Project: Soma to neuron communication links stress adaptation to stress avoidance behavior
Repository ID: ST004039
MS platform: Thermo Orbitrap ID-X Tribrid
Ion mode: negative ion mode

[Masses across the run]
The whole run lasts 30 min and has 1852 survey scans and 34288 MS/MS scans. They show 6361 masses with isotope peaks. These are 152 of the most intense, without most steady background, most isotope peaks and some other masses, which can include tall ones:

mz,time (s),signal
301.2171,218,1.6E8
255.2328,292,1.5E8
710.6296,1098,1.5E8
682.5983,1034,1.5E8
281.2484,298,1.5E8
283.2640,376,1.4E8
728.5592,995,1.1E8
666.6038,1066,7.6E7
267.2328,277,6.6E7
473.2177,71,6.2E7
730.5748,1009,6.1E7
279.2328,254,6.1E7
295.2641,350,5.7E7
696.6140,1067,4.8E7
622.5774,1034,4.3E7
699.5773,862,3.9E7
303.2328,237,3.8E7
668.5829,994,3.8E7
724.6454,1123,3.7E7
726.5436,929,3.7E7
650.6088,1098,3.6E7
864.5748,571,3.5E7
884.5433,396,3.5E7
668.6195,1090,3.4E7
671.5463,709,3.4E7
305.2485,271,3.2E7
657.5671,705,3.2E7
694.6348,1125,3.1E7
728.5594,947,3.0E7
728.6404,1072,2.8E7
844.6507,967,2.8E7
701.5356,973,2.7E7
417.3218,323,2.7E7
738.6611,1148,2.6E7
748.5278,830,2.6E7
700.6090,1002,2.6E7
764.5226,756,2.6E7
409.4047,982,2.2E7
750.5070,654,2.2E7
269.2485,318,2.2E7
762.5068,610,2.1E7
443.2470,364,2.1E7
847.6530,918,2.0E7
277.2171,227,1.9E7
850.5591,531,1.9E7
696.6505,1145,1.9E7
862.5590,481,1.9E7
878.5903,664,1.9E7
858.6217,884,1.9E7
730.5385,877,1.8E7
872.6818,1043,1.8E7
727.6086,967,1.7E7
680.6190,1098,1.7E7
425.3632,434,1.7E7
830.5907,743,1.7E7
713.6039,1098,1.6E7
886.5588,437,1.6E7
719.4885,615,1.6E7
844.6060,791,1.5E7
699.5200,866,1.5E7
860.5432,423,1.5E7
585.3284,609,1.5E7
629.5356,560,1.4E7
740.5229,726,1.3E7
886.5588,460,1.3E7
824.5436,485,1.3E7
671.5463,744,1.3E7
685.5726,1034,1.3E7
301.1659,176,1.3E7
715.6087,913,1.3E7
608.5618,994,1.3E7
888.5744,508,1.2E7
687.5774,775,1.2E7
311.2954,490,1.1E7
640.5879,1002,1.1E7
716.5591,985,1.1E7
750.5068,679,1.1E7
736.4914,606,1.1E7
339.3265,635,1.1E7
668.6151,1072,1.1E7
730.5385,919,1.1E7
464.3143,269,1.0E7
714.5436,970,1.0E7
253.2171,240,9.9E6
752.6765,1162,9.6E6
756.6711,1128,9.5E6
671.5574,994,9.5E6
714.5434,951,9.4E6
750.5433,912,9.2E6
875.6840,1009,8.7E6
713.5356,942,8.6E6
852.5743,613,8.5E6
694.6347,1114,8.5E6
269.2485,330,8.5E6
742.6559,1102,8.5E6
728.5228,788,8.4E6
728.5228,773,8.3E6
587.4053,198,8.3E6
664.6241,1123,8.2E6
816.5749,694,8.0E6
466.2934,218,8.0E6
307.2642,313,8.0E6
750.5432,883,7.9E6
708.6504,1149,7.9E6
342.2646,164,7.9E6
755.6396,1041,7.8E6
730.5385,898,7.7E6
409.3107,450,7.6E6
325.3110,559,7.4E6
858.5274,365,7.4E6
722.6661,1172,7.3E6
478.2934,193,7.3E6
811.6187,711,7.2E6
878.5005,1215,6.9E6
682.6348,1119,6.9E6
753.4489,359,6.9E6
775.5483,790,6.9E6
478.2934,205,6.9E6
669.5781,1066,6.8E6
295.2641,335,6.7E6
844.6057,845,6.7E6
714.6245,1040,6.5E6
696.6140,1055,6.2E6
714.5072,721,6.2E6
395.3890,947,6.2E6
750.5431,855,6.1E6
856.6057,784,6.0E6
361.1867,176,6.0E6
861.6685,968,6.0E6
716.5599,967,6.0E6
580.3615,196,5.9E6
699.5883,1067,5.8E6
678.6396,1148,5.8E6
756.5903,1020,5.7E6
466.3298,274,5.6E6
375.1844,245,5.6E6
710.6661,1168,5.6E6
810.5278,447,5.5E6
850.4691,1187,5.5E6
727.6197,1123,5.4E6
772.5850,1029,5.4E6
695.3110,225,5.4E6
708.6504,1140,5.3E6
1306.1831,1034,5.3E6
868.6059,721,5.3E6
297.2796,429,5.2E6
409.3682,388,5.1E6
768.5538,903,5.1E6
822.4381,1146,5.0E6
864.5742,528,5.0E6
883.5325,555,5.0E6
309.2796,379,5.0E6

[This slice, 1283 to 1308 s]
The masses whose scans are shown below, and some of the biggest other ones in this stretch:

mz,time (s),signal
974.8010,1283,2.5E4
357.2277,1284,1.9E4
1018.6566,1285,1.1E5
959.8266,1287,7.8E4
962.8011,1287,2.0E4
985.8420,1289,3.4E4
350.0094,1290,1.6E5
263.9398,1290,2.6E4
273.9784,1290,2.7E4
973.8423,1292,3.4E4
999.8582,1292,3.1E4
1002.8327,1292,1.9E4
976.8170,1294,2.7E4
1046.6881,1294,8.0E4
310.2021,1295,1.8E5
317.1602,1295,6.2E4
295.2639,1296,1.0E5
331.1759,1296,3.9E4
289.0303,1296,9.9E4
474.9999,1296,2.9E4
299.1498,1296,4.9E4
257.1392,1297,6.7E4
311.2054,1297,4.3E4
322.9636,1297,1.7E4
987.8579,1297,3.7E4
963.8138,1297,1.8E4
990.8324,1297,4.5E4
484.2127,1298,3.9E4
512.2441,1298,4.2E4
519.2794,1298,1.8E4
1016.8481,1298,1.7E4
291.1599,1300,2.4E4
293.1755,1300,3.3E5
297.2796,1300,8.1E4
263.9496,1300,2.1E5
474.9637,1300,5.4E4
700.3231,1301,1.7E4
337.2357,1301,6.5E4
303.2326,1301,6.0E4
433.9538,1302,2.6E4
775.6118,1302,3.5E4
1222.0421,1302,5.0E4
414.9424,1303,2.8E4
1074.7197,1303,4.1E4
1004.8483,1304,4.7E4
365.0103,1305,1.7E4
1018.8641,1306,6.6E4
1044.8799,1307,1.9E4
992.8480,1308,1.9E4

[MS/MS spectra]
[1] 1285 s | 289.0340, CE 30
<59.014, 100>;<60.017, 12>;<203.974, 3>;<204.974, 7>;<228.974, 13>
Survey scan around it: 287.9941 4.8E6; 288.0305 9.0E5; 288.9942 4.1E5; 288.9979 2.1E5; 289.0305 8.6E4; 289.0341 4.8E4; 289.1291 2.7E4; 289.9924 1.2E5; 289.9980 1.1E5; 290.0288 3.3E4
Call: Tentative formulas, best first: C9H10ClN4O5-, score 0.11. The spectrum may be mixed.

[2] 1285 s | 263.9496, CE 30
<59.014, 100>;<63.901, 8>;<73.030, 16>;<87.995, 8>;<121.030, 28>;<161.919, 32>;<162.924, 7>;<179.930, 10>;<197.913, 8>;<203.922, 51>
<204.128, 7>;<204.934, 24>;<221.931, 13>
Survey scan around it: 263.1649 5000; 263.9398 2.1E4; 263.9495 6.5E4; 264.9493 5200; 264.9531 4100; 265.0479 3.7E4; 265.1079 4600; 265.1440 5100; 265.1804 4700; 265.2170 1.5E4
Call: Likely inorganic or metal-containing ion. This scan alone may not settle the call. (p = 0.78)

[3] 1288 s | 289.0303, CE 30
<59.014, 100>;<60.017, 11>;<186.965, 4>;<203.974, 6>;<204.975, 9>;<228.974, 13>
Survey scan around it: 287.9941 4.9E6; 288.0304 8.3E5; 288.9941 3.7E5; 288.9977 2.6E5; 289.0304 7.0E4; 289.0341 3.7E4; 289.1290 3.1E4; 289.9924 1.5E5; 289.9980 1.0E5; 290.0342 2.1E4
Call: No confident match or formula. The spectrum may be mixed.

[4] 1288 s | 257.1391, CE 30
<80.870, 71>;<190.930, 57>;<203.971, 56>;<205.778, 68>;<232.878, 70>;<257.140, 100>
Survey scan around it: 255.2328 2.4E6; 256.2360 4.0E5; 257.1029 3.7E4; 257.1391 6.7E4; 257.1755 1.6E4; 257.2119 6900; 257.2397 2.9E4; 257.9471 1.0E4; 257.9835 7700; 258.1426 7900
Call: Composition C13H21O5-; not identified further. This scan alone may not settle the call. Some main peaks are unassigned, so the spectrum may be mixed. The spectrum may be mixed.

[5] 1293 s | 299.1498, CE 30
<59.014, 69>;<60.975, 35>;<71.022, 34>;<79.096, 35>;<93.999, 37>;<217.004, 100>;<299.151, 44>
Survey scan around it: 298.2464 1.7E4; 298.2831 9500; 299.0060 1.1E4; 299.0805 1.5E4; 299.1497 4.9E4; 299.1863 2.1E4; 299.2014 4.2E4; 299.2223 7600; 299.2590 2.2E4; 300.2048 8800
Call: Tentative composition C15H23O6-. This scan alone may not settle the call. The spectrum may be mixed.

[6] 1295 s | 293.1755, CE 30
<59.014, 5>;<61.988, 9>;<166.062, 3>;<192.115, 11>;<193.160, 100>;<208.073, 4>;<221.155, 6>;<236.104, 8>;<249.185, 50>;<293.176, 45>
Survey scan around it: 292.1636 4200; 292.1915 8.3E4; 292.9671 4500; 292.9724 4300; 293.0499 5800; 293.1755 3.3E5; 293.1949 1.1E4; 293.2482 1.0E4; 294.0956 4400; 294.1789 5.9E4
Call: Ion C17H25O4-, likely [M-H]- of C17H26O4; structure open. (p = 0.83).
Peaks:
- 59.014: C2H3O2-
- 192.115: C12H16O2-•
- 193.160: C13H21O-
- 221.155: C14H21O2-
- 293.176: C17H25O4- (precursor)

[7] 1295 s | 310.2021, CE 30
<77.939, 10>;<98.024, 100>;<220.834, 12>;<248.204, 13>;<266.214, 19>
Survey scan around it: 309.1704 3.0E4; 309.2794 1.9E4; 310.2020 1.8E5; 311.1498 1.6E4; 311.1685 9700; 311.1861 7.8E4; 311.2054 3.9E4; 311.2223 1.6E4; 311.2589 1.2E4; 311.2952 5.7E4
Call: Tentative composition C17H28NO4-. (p = 0.85).
Peaks:
- 98.024: C4H4NO2-

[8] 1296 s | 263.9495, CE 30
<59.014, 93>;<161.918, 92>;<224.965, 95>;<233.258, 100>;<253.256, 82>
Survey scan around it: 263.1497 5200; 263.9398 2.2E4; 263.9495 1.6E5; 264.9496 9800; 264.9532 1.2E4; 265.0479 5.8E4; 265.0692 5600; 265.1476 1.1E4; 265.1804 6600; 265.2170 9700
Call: Likely inorganic or metal-containing ion. This scan alone may not settle the call. (p = 0.78)

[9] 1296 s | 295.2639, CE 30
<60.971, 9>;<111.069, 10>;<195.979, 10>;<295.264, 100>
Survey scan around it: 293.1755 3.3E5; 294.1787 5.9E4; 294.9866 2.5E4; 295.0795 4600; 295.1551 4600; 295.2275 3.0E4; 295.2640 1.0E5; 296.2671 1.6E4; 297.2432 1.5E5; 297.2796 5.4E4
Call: Composition C19H35O2-; not identified further. This scan alone may not settle the call.

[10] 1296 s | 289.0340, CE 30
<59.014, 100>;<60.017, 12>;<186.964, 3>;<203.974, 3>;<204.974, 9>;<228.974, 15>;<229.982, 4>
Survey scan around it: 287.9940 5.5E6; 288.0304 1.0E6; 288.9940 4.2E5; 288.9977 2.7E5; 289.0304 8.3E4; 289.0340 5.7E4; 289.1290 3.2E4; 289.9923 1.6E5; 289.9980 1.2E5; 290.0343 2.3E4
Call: Tentative formulas, best first: C8H10N4O6P-, score 0.11. The spectrum may be mixed.

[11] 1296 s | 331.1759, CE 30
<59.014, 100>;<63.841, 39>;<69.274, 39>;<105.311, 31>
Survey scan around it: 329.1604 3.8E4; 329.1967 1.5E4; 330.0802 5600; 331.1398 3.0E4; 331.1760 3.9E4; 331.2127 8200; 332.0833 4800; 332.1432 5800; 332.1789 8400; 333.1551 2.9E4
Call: Tentative composition C16H27O7-. This scan alone may not settle the call. Some main peaks are unassigned, so the spectrum may be mixed.

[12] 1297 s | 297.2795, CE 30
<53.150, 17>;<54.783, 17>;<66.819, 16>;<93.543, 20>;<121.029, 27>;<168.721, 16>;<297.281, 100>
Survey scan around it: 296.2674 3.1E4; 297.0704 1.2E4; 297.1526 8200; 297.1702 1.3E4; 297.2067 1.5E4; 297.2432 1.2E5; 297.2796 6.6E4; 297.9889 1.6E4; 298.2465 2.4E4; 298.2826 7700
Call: Composition C19H37O2-; not identified further. This scan alone may not settle the call. The spectrum may be mixed.

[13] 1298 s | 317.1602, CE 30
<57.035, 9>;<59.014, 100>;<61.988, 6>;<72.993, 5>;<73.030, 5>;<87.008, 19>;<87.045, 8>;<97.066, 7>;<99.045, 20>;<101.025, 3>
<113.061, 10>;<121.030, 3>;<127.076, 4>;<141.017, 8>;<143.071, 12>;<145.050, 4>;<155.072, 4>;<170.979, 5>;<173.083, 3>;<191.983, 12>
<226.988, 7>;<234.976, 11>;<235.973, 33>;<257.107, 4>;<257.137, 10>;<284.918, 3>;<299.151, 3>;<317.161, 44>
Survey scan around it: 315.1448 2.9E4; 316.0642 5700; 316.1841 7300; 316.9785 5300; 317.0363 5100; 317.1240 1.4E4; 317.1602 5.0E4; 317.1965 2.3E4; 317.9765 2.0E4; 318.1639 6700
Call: Tentative composition C15H25O7-. (p = 0.84).
Peaks:
- 57.035: C3H5O-
- 59.014: C2H3O2-
- 72.993: C2HO3-
- 73.030: C3H5O2-
- 87.008: C3H3O3-
- 87.045: C4H7O2-
- 97.066: C6H9O-
- 99.045: C5H7O2-
- 113.061: C6H9O2-
- 127.076: C7H11O2-
- 143.071: C7H11O3-
- 155.072: C8H11O3-
- 317.161: C15H25O7- (precursor)

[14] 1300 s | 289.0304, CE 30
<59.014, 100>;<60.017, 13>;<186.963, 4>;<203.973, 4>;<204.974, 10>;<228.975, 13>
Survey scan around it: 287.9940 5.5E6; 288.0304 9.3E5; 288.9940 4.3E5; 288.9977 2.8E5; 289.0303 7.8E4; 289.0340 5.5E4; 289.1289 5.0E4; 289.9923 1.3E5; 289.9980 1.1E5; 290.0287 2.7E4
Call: Unknown. The spectrum may be mixed.

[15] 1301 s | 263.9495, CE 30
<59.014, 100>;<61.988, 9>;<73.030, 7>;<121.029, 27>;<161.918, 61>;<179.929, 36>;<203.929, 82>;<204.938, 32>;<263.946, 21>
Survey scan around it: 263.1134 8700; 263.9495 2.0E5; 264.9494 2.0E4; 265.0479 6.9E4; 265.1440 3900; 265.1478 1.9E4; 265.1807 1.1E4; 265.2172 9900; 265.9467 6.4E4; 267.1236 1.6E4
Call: Likely inorganic or metal-containing ion. This scan alone may not settle the call. (p = 0.78)

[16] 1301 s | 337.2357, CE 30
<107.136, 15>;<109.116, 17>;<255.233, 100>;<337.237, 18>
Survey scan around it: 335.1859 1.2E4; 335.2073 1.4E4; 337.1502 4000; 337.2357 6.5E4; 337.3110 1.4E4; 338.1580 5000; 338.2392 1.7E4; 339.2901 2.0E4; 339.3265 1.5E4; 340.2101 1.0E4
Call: Tentative composition C18H34NaO4-. This ion alone may not settle the call. (p = 0.82).
Peaks:
- 255.233: C16H31O2-
- 337.237: C18H34NaO4- (precursor)

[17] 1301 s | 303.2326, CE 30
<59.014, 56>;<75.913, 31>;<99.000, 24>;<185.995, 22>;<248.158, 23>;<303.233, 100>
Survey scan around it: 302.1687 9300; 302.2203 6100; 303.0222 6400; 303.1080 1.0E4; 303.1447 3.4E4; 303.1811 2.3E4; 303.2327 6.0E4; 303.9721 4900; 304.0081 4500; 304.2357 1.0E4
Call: Composition C20H31O2-; not identified further. This scan alone may not settle the call. The spectrum may be mixed.

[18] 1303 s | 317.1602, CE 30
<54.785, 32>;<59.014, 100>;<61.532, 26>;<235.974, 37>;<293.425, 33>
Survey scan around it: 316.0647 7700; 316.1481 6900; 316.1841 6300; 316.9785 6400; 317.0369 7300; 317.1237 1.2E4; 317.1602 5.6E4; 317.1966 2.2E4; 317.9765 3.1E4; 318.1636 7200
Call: Tentative composition C15H25O7-. This scan alone may not settle the call. Some main peaks are unassigned, so the spectrum may be mixed.

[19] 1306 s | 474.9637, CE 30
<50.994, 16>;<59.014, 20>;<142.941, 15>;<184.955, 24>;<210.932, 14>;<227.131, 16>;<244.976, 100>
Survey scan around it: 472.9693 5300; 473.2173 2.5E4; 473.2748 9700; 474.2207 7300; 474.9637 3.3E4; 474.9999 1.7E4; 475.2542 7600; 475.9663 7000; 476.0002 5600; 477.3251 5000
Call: Likely inorganic or metal-containing ion. This scan alone may not settle the call. (p = 0.78)

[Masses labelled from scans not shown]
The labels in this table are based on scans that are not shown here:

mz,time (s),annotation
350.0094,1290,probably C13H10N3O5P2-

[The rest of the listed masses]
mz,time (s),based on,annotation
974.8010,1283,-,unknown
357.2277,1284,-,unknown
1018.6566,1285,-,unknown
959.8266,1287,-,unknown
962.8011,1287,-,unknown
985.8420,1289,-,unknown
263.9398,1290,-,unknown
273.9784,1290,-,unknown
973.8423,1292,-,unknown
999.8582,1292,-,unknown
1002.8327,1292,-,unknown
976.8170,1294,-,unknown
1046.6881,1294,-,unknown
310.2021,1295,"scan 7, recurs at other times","tentatively C17H28NO4- (perhaps background, or a peak's tail)"
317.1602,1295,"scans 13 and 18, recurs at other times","tentatively C15H25O7- (perhaps background, or a peak's tail)"
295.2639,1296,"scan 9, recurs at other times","probably C19H35O2- (perhaps background, or a peak's tail)"
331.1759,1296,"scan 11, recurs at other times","tentatively C16H27O7- (the spectrum may be mixed) (perhaps background, or a peak's tail)"
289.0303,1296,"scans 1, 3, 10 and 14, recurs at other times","unknown (perhaps background, or a peak's tail)"
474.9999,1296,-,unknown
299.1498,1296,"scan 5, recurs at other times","tentatively C15H23O6- (the spectrum may be mixed) (perhaps background, or a peak's tail)"
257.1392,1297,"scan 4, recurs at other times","probably C13H21O5- (the spectrum may be mixed) (perhaps background, or a peak's tail)"
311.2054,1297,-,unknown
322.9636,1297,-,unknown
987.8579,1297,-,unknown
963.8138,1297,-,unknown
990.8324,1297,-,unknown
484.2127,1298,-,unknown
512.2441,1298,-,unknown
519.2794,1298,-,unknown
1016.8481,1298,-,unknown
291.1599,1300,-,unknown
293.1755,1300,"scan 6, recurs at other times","probably C17H26O4 [M-H]- (perhaps background, or a peak's tail)"
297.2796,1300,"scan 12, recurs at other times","probably C19H37O2- (the spectrum may be mixed) (perhaps background, or a peak's tail)"
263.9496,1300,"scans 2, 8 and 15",probably an inorganic or metal-containing ion
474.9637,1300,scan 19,probably an inorganic or metal-containing ion
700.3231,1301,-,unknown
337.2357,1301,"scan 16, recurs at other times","tentatively C18H34NaO4- (perhaps background, or a peak's tail)"
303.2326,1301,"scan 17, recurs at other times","probably C20H31O2- (the spectrum may be mixed) (perhaps background, or a peak's tail)"
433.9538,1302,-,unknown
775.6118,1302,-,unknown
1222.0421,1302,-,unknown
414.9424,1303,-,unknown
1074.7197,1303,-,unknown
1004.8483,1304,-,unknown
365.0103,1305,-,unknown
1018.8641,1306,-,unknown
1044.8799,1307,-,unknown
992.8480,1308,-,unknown